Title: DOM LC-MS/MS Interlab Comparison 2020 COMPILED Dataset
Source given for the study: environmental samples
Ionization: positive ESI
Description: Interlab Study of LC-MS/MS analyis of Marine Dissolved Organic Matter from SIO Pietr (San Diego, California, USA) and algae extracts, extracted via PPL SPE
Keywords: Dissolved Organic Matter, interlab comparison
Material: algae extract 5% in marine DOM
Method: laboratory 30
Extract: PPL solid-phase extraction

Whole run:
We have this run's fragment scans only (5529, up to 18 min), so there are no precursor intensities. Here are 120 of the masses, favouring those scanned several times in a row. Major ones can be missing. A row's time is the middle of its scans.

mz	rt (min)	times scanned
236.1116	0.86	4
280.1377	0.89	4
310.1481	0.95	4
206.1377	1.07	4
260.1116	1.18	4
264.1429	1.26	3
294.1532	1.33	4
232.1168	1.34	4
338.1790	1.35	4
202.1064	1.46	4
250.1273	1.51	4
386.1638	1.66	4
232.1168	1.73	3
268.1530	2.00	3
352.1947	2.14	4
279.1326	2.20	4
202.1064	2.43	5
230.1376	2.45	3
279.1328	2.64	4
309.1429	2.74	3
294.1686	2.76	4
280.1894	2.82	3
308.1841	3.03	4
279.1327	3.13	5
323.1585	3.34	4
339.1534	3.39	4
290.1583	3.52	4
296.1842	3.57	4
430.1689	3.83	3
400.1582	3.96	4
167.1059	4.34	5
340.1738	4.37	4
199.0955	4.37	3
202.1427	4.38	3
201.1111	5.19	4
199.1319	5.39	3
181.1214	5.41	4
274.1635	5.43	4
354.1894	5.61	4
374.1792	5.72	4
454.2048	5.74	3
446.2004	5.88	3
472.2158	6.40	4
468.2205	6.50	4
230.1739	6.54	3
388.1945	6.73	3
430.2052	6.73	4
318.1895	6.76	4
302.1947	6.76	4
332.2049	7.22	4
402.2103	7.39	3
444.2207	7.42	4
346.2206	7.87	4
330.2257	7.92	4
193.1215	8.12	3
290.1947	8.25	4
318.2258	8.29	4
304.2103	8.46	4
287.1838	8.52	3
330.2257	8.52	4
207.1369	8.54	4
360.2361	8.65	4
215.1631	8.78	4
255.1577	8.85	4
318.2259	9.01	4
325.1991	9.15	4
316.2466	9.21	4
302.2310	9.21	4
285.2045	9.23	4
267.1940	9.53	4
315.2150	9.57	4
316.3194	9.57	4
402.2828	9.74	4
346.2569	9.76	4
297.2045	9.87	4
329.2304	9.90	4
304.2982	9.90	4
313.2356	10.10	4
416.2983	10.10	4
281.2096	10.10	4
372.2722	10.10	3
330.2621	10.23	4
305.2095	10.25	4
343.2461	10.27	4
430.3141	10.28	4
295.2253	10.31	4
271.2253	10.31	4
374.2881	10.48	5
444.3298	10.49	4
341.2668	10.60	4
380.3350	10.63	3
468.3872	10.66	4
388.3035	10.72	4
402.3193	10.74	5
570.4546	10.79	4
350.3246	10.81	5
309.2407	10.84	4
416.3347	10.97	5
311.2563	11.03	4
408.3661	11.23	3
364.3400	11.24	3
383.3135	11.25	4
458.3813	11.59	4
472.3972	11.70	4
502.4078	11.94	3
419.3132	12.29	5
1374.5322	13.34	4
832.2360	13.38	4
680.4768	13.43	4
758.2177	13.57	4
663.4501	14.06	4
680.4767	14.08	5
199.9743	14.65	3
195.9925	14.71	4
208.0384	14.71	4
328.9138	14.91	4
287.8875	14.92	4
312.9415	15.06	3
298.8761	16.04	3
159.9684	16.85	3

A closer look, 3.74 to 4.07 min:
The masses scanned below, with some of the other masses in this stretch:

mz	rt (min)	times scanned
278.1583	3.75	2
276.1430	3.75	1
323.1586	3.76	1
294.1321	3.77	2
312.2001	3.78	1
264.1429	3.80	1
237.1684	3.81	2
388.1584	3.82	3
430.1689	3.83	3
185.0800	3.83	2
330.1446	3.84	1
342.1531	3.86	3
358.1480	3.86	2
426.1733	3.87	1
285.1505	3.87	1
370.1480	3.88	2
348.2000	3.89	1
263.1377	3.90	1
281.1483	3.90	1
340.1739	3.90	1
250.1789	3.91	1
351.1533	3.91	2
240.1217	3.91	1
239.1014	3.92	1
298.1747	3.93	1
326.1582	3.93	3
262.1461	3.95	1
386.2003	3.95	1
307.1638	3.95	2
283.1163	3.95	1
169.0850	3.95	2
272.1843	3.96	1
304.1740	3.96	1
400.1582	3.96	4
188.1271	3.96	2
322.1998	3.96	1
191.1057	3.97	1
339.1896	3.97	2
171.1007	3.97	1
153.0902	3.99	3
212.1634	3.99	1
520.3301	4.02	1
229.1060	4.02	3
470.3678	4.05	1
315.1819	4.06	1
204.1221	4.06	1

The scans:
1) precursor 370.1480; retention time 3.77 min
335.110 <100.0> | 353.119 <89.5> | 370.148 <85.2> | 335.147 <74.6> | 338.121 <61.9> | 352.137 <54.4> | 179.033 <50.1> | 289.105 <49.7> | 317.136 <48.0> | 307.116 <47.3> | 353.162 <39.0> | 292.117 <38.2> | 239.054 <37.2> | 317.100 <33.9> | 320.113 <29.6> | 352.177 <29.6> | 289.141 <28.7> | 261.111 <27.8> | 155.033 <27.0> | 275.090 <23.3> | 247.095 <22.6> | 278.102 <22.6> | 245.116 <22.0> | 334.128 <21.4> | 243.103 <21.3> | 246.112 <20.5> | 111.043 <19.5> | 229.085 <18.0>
Composition C17H24NO8+; not identified further. (p = 0.99).
Peaks: 111.043 = C6H7O2+; 155.033 = C7H7O4+; 179.033 = C9H7O4+; 229.085 = C14H13O3+; 239.054 = C11H11O6+; 245.116 = C15H17O3+; 247.095 = C14H15O4+; 261.111 = C15H17O4+; 275.090 = C15H15O5+; 289.105 = C16H17O5+; 292.117 = C15H18NO5+ (C2H6O3 lost); 307.116 = C16H19O6+ (CH5NO2 lost); 317.100 = C17H17O6+ (2 H2O + NH3 lost); 335.110 = C17H19O7+ (H2O + NH3 lost); 352.137 = C17H22NO7+ (H2O lost); 370.148 = C17H24NO8+ (precursor)

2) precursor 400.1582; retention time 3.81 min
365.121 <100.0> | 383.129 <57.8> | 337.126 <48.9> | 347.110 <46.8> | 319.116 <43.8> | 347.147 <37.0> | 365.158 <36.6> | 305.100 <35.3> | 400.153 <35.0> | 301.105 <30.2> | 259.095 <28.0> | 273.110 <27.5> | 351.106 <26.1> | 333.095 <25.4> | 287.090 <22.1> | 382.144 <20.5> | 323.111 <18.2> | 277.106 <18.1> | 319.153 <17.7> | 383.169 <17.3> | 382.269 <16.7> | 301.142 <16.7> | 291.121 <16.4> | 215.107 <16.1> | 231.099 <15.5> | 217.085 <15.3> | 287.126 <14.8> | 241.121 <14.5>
C18H26NO9+; most likely C18H22O9 as [M+NH4]+. No structure assigned. (p = 0.97).
Peaks: 217.085 = C13H13O3+; 241.121 = C16H17O2+; 259.095 = C15H15O4+; 273.110 = C16H17O4+; 277.106 = C15H17O5+; 287.090 = C16H15O5+; 287.126 = C17H19O4+; 291.121 = C16H19O5+; 301.105 = C17H17O5+; 305.100 = C16H17O6+; 319.116 = C17H19O6+; 323.111 = C16H19O7+ (C2H7NO2 lost); 333.095 = C17H17O7+; 337.126 = C17H21O7+ (CH5NO2 lost); 347.110 = C18H19O7+ (2 H2O + NH3 lost); 351.106 = C17H19O8+; 365.121 = C18H21O8+ (H2O + NH3 lost)

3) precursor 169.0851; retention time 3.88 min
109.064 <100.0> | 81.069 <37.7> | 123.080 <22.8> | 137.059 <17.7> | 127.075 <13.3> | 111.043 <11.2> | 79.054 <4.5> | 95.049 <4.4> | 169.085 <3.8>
Composition C9H13O3+; not identified further. (p = 1.00).
Peaks: 79.054 = C6H7+ (C3H6O3 lost); 81.069 = C6H9+ (C3H4O3 lost); 95.049 = C6H7O+ (C3H6O2 lost); 109.064 = C7H9O+ (C2H4O2 lost); 111.043 = C6H7O2+ (C3H6O lost); 123.080 = C8H11O+ (CH2O2 lost); 127.075 = C7H11O2+ (C2H2O lost); 137.059 = C8H9O2+ (CH4O lost); 169.085 = C9H13O3+ (precursor)

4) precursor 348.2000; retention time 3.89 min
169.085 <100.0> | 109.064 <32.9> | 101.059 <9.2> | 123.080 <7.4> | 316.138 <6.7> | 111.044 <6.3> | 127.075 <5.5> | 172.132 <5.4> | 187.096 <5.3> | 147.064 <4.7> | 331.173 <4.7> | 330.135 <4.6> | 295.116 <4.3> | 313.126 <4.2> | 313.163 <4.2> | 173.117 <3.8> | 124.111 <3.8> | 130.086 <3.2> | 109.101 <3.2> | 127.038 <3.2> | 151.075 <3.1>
Composition C16H30NO7+; not identified further. (p = 0.97).
Peaks: 101.059 = C5H9O2+; 109.064 = C7H9O+; 111.044 = C6H7O2+; 123.080 = C8H11O+; 127.075 = C7H11O2+; 147.064 = C6H11O4+; 169.085 = C9H13O3+; 172.132 = C9H18NO2+; 187.096 = C9H15O4+; 313.163 = C16H25O6+ (H2O + NH3 lost); 331.173 = C16H27O7+ (NH3 lost)

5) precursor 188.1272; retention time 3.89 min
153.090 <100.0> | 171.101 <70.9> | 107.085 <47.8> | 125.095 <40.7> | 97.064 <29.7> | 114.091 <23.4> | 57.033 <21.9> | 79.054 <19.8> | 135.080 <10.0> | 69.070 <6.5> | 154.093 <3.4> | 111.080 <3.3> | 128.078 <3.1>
Composition C9H18NO3+; not identified further. (p = 1.00).
Peaks: 57.033 = C3H5O+; 69.070 = C5H9+; 79.054 = C6H7+; 97.064 = C6H9O+ (C3H9NO2 lost); 107.085 = C8H11+; 125.095 = C8H13O+ (CH5NO2 lost); 135.080 = C9H11O+ (2 H2O + NH3 lost); 153.090 = C9H13O2+ (H2O + NH3 lost); 171.101 = C9H15O3+ (NH3 lost)

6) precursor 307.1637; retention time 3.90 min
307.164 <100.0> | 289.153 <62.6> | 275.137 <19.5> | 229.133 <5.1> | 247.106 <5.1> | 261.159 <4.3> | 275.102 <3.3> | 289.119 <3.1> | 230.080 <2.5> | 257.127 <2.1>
C16H23N2O4+; most likely C16H22N2O4 as [M+H]+. No structure assigned. (p = 0.87).
Peaks: 229.133 = C14H17N2O+ (C2H6O3 lost); 247.106 = C13H15N2O3+ (C3H8O lost); 261.159 = C15H21N2O2+ (CH2O2 lost); 275.137 = C15H19N2O3+ (CH4O lost); 289.153 = C16H21N2O3+ (H2O lost); 307.164 = C16H23N2O4+ (precursor)

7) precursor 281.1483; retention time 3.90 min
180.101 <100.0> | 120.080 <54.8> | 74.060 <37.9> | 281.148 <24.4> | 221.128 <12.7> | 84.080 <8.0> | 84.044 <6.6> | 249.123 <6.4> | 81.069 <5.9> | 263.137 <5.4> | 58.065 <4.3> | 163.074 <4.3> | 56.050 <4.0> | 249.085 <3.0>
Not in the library, but it fragments like H-Thr-Phe-OH (CC(O)C(N)C(=O)NC(Cc1ccccc1)C(=O)O) offset by +14.0157 = +CH2. (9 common, 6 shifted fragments) So [M+H]+ of C14H20N2O4. The formula is firmer than the structure.
Peaks: 56.050 = C3H6N+; 58.065 = C3H8N+; 74.060 = C3H8NO+; 84.044 = C4H6NO+; 84.080 = C5H10N+; 120.080 = C8H10N+; 163.074 = C10H11O2+; 180.101 = C10H14NO2+; 221.128 = C12H17N2O2+ (C2H4O2 lost); 249.123 = C13H17N2O3+ (CH4O lost); 263.137 = C14H19N2O3+ (H2O lost); 281.148 = C14H21N2O4+ (precursor)

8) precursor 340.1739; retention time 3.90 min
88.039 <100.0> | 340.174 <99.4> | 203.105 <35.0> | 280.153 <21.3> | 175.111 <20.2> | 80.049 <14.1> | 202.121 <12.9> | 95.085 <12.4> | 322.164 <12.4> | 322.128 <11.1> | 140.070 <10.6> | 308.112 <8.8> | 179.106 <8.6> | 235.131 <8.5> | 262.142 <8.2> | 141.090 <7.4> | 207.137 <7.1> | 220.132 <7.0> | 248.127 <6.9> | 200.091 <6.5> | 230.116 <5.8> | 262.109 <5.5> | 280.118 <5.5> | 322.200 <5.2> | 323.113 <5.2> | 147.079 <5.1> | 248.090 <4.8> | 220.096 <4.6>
Composition C17H26NO6+; not identified further. (p = 1.00).
Peaks: 80.049 = C5H6N+; 88.039 = C3H6NO2+; 95.085 = C7H11+; 140.070 = C7H10NO2+; 141.090 = C8H13O2+; 147.079 = C10H11O+; 175.111 = C12H15O+; 179.106 = C11H15O2+; 200.091 = C9H14NO4+; 202.121 = C13H16NO+; 203.105 = C13H15O2+; 207.137 = C13H19O2+; 220.096 = C12H14NO3+; 220.132 = C13H18NO2+; 230.116 = C14H16NO2+; 235.131 = C14H19O3+; 248.127 = C14H18NO3+ (C3H8O3 lost); 262.142 = C15H20NO3+ (C2H6O3 lost); 280.153 = C15H22NO4+ (C2H4O2 lost); 322.164 = C17H24NO5+ (H2O lost); 340.174 = C17H26NO6+ (precursor)

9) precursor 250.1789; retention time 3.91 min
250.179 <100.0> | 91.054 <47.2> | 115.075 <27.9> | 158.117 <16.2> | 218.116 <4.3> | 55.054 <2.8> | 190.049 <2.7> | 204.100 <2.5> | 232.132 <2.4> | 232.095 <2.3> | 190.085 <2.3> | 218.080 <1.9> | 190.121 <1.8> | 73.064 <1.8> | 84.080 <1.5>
C15H24NO2+; most likely C15H24NO2 as [M]+. No structure assigned. (p = 0.74).
Peaks: 55.054 = C4H7+; 91.054 = C7H7+; 115.075 = C6H11O2+; 158.117 = C8H16NO2+ (C7H8 lost); 250.179 = C15H24NO2+ (precursor)
Ranked candidates for C15H24NO2 [M]+: 0.08 COC(=O)CCCC[N+](C)(C)Cc1ccccc1 (in silico); 0.03 C[N+](C)(CCCCCC(=O)O)Cc1ccccc1 (in silico); 0.03 benzyl-dimethyl-(3-propanoyloxypropyl)azanium, CCC(=O)OCCC[N+](C)(C)Cc1ccccc1; 0.86 other

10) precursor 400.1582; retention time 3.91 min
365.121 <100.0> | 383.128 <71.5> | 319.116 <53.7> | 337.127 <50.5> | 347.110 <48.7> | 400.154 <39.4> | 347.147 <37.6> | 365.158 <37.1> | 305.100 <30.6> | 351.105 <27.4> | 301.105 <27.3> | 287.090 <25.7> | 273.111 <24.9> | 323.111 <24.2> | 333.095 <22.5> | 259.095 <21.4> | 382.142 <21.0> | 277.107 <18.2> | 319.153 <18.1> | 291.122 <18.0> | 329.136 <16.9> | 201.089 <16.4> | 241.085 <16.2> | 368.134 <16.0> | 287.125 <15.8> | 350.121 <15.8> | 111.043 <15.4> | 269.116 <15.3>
C18H26NO9+; most likely C18H22O9 as [M+NH4]+. No structure assigned. (p = 0.97).
Peaks: 111.043 = C6H7O2+; 201.089 = C13H13O2+; 241.085 = C15H13O3+; 259.095 = C15H15O4+; 269.116 = C17H17O3+; 273.111 = C16H17O4+; 287.090 = C16H15O5+; 287.125 = C17H19O4+; 291.122 = C16H19O5+; 301.105 = C17H17O5+; 305.100 = C16H17O6+; 319.116 = C17H19O6+; 323.111 = C16H19O7+ (C2H7NO2 lost); 333.095 = C17H17O7+; 337.127 = C17H21O7+ (CH5NO2 lost); 347.110 = C18H19O7+ (2 H2O + NH3 lost); 350.121 = C17H20NO7+; 351.105 = C17H19O8+; 365.121 = C18H21O8+ (H2O + NH3 lost); 400.154 = C18H26NO9+ (precursor)

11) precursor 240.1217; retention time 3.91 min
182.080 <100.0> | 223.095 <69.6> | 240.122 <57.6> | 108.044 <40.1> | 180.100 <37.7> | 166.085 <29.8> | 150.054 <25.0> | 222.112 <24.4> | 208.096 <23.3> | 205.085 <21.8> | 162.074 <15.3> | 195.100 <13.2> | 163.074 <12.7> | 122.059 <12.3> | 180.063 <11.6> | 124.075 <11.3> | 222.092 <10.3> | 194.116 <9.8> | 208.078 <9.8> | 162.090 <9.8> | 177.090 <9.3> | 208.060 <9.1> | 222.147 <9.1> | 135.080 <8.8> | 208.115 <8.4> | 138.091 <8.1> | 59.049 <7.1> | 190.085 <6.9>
Composition C12H18NO4+; not identified further. (p = 1.00).
Peaks: 59.049 = C3H7O+; 108.044 = C6H6NO+; 122.059 = C7H8NO+; 124.075 = C7H10NO+; 135.080 = C9H11O+; 138.091 = C8H12NO+; 150.054 = C8H8NO2+ (C4H10O2 lost); 162.090 = C10H12NO+ (C2H6O3 lost); 163.074 = C10H11O2+ (C2H7NO2 lost); 166.085 = C9H12NO2+ (C3H6O2 lost); 177.090 = C11H13O2+ (CH5NO2 lost); 180.100 = C10H14NO2+ (C2H4O2 lost); 182.080 = C9H12NO3+ (C3H6O lost); 190.085 = C11H12NO2+; 194.116 = C11H16NO2+ (CH2O2 lost); 195.100 = C11H15O3+ (CH3NO lost); 205.085 = C12H13O3+ (H2O + NH3 lost); 208.096 = C11H14NO3+ (CH4O lost); 222.112 = C12H16NO3+ (H2O lost); 223.095 = C12H15O4+ (NH3 lost); 240.122 = C12H18NO4+ (precursor)

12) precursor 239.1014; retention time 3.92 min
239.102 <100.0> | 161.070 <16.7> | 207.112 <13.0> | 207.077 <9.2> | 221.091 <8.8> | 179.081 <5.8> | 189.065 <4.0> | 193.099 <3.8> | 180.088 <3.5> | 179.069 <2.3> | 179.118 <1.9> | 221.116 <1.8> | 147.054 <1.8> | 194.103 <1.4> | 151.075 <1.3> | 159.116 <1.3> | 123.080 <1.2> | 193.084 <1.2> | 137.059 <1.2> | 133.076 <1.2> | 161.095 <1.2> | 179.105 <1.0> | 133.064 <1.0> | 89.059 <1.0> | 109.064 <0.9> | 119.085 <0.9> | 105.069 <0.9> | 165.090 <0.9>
C11H15N2O4+; most likely C11H14N2O4 as [M+H]+. No structure assigned. (p = 0.94).
Peaks: 89.059 = C4H9O2+; 105.069 = C8H9+; 109.064 = C7H9O+; 119.085 = C9H11+; 123.080 = C8H11O+; 133.064 = C9H9O+; 133.076 = C8H9N2+; 137.059 = C8H9O2+; 147.054 = C8H7N2O+ (C3H8O3 lost); 151.075 = C9H11O2+ (C2H4N2O2 lost); 161.070 = C9H9N2O+ (C2H6O3 lost); 165.090 = C10H13O2+ (CH2N2O2 lost); 179.069 = C10H11O3+ (CH4N2O lost); 179.081 = C9H11N2O2+ (C2H4O2 lost); 180.088 = C9H12N2O2+•; 189.065 = C10H9N2O2+; 221.091 = C11H13N2O3+ (H2O lost); 239.102 = C11H15N2O4+ (precursor)

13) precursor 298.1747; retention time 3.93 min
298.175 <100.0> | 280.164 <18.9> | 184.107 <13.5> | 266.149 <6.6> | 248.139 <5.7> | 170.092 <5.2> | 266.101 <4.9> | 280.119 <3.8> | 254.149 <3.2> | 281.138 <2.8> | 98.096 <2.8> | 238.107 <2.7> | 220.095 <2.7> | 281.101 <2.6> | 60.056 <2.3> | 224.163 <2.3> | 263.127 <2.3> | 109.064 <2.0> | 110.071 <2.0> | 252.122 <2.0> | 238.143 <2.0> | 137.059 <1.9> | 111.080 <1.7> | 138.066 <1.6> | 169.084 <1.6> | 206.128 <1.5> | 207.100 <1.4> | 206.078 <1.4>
Tentative composition C14H24N3O4+. (p = 0.64).
Peaks: 98.096 = C6H12N+; 109.064 = C7H9O+; 110.071 = C5H8N3+; 111.080 = C7H11O+; 137.059 = C8H9O2+; 138.066 = C6H8N3O+; 169.084 = C9H13O3+; 170.092 = C7H12N3O2+; 184.107 = C8H14N3O2+; 206.128 = C11H16N3O+ (C3H8O3 lost); 207.100 = C12H15O3+ (C2H9N3O lost); 220.095 = C12H14NO3+; 224.163 = C13H22NO2+ (CH2N2O2 lost); 238.107 = C12H16NO4+ (C2H8N2 lost); 238.143 = C13H20NO3+ (CH4N2O lost); 248.139 = C13H18N3O2+; 252.122 = C13H18NO4+ (CH6N2 lost); 254.149 = C12H20N3O3+ (C2H4O lost); 266.149 = C13H20N3O3+ (CH4O lost); 280.164 = C14H22N3O3+ (H2O lost); 298.175 = C14H24N3O4+ (precursor)

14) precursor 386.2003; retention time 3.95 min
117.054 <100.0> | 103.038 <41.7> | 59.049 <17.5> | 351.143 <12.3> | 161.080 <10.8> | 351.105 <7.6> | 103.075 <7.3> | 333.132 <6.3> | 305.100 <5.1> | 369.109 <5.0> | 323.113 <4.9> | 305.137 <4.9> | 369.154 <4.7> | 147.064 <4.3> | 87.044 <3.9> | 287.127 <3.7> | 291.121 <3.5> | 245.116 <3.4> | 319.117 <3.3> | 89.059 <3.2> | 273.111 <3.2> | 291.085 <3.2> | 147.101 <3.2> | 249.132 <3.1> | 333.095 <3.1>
[M+NH4]+ of C15H28O10; a weak lead is COC(=O)COCCOCCOCCOCCOCCOCC(=O)O or something close to it. (p = 0.51).
Peaks: 59.049 = C3H7O+; 103.038 = C4H7O3+; 103.075 = C5H11O2+; 117.054 = C5H9O3+; 147.064 = C6H11O4+; 161.080 = C7H13O4+
Ranked candidates for C15H28O10 [M+NH4]+: 0.27 COC(=O)COCCOCCOCCOCCOCCOCC(=O)O; 0.73 other

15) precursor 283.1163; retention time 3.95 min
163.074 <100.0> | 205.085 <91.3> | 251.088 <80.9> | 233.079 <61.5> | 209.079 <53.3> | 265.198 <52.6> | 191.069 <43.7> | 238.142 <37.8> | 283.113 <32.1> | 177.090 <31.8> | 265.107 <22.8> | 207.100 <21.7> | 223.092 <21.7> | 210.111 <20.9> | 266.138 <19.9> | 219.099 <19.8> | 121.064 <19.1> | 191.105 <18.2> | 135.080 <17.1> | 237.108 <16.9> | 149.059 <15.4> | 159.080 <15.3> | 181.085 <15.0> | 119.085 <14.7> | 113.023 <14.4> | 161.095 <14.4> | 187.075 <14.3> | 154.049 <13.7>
Composition C14H19O6+; not identified further. (p = 1.00).
Peaks: 113.023 = C5H5O3+; 119.085 = C9H11+; 121.064 = C8H9O+; 135.080 = C9H11O+; 149.059 = C9H9O2+; 159.080 = C11H11O+; 161.095 = C11H13O+; 163.074 = C10H11O2+; 177.090 = C11H13O2+; 181.085 = C10H13O3+; 187.075 = C12H11O2+; 191.069 = C11H11O3+ (C3H8O3 lost); 191.105 = C12H15O2+ (C2H4O4 lost); 205.085 = C12H13O3+ (C2H6O3 lost); 207.100 = C12H15O3+ (C2H4O3 lost); 209.079 = C11H13O4+ (C3H6O2 lost); 219.099 = C13H15O3+ (CH2O2 + H2O lost); 233.079 = C13H13O4+

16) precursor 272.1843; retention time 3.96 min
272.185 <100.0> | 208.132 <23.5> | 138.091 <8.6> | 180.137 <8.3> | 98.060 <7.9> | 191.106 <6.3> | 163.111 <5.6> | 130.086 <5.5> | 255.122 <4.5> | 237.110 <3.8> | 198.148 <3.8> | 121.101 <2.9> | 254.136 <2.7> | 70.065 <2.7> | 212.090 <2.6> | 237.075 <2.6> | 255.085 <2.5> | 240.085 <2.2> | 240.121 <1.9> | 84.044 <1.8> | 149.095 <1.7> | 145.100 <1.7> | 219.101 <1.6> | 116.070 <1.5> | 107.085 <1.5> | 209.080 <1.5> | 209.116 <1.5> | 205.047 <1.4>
Composition C14H26NO4+; not identified further. (p = 0.91).
Peaks: 70.065 = C4H8N+; 84.044 = C4H6NO+; 98.060 = C5H8NO+; 107.085 = C8H11+; 116.070 = C5H10NO2+; 121.101 = C9H13+; 130.086 = C6H12NO2+; 138.091 = C8H12NO+; 145.100 = C11H13+; 149.095 = C10H13O+; 163.111 = C11H15O+; 180.137 = C11H18NO+ (C3H8O3 lost); 191.106 = C12H15O2+; 198.148 = C11H20NO2+ (C3H6O2 lost); 208.132 = C12H18NO2+; 209.116 = C12H17O3+; 272.185 = C14H26NO4+ (precursor)

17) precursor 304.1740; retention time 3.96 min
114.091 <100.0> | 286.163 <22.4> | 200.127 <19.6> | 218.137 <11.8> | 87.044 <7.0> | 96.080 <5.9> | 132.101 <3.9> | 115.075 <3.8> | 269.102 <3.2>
C14H26NO6+; most likely C14H25NO6 as [M+H]+. No structure assigned. (p = 0.98).
Peaks: 87.044 = C4H7O2+; 96.080 = C6H10N+; 114.091 = C6H12NO+; 200.127 = C10H18NO3+; 218.137 = C10H20NO4+ (C4H6O2 lost); 286.163 = C14H24NO5+ (H2O lost)

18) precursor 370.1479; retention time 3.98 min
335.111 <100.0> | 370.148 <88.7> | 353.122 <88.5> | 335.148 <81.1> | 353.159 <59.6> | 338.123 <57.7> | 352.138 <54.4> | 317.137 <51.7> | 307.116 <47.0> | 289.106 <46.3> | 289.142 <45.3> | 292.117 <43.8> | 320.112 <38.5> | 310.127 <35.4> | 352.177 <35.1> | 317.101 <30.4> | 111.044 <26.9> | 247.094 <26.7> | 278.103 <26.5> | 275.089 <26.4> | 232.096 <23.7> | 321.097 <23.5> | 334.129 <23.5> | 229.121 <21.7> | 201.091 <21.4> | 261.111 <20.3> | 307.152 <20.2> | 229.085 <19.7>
Composition C17H24NO8+; not identified further. (p = 0.99).
Peaks: 111.044 = C6H7O2+; 201.091 = C13H13O2+; 229.085 = C14H13O3+; 229.121 = C15H17O2+; 232.096 = C13H14NO3+; 261.111 = C15H17O4+; 289.106 = C16H17O5+; 307.116 = C16H19O6+ (CH5NO2 lost); 310.127 = C15H20NO6+ (C2H4O2 lost); 317.101 = C17H17O6+ (2 H2O + NH3 lost); 320.112 = C16H18NO6+; 335.111 = C17H19O7+ (H2O + NH3 lost); 338.123 = C16H20NO7+ (CH4O lost); 352.138 = C17H22NO7+ (H2O lost); 353.122 = C17H21O8+ (NH3 lost); 370.148 = C17H24NO8+ (precursor)

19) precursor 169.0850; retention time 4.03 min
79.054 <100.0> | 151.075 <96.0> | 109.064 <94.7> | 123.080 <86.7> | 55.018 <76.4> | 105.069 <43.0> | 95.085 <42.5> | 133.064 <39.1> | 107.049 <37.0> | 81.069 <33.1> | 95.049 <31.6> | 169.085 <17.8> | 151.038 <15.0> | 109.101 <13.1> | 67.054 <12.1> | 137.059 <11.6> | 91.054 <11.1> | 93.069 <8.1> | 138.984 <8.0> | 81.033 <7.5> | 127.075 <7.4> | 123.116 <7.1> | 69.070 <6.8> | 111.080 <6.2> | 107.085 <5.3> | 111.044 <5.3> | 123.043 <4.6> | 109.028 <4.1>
Composition C9H13O3+; not identified further. (p = 1.00).
Peaks: 55.018 = C3H3O+; 67.054 = C5H7+; 69.070 = C5H9+; 79.054 = C6H7+ (C3H6O3 lost); 81.033 = C5H5O+ (C4H8O2 lost); 81.069 = C6H9+ (C3H4O3 lost); 91.054 = C7H7+ (C2H6O3 lost); 93.069 = C7H9+ (C2H4O3 lost); 95.049 = C6H7O+ (C3H6O2 lost); 95.085 = C7H11+ (C2H2O3 lost); 105.069 = C8H9+ (CH2O2 + H2O lost); 107.049 = C7H7O+ (C2H6O2 lost); 107.085 = C8H11+ (CH2O3 lost); 109.028 = C6H5O2+ (C3H8O lost); 109.064 = C7H9O+ (C2H4O2 lost); 111.044 = C6H7O2+ (C3H6O lost); 111.080 = C7H11O+ (C2H2O2 lost); 123.043 = C7H7O2+ (C2H6O lost); 123.080 = C8H11O+ (CH2O2 lost); 127.075 = C7H11O2+ (C2H2O lost); 133.064 = C9H9O+ (2 H2O lost); 137.059 = C8H9O2+ (CH4O lost); 151.075 = C9H11O2+ (H2O lost); 169.085 = C9H13O3+ (precursor)

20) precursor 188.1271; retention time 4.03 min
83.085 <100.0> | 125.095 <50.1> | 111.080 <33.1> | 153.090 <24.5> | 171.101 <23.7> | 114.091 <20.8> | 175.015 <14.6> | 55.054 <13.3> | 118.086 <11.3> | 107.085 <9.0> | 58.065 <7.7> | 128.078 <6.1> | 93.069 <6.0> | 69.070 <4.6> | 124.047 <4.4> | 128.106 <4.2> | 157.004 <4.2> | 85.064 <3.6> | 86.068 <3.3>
Composition C9H18NO3+; not identified further. (p = 1.00).
Peaks: 55.054 = C4H7+; 69.070 = C5H9+; 83.085 = C6H11+; 93.069 = C7H9+; 107.085 = C8H11+; 111.080 = C7H11O+ (C2H7NO2 lost); 125.095 = C8H13O+ (CH5NO2 lost); 153.090 = C9H13O2+ (H2O + NH3 lost); 171.101 = C9H15O3+ (NH3 lost)

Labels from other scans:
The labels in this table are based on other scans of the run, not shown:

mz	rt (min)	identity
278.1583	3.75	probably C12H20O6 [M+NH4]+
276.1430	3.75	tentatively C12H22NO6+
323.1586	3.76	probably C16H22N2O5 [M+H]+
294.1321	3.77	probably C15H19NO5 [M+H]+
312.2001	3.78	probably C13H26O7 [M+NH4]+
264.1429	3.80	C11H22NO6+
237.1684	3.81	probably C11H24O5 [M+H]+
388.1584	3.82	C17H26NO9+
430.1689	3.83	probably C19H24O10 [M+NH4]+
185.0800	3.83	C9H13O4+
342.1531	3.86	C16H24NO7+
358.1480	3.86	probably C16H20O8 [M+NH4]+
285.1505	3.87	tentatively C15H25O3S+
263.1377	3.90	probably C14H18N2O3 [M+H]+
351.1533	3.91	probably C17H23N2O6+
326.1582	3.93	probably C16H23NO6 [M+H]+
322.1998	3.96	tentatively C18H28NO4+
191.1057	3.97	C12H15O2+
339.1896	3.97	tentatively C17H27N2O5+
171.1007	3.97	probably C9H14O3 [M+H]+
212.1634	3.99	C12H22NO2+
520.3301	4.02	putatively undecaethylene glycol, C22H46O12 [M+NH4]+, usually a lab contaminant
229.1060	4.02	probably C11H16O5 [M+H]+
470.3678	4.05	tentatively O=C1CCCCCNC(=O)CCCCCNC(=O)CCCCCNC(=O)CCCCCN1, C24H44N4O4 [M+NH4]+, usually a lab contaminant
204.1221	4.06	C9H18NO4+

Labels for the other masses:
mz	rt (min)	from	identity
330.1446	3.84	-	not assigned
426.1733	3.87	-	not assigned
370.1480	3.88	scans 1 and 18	C17H24NO8+
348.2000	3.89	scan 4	C16H30NO7+
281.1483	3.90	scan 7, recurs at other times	probably C14H20N2O4 [M+H]+ (perhaps background, or a peak's tail)
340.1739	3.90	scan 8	C17H26NO6+
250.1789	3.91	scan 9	probably C15H24NO2 [M]+
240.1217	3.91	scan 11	C12H18NO4+
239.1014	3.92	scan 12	probably C11H14N2O4 [M+H]+
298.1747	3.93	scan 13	tentatively C14H24N3O4+
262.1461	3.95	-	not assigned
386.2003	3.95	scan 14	tentatively COC(=O)COCCOCCOCCOCCOCCOCC(=O)O or an isomer, C15H28O10 [M+NH4]+, usually a lab contaminant
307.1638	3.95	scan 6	probably C16H22N2O4 [M+H]+
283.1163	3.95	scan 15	C14H19O6+
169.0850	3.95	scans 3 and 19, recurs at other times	C9H13O3+ (perhaps background, or a peak's tail)
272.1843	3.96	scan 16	C14H26NO4+
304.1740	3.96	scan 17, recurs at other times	probably C14H25NO6 [M+H]+ (perhaps background, or a peak's tail)
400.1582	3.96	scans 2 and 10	probably C18H22O9 [M+NH4]+
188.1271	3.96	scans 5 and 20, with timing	probably [M+NH4]+ of the molecule that gives 171.1007 (C9H14O3)
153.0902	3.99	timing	probably [M+H-H2O]+ of the molecule that gives 171.1007 (C9H14O3)
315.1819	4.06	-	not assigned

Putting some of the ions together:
- At 3.97 min, 3 masses probably come from one molecule, C9H14O3: 171.1007 [M+H]+, 188.1271 [M+NH4]+ and 153.0902 [M+H-H2O]+.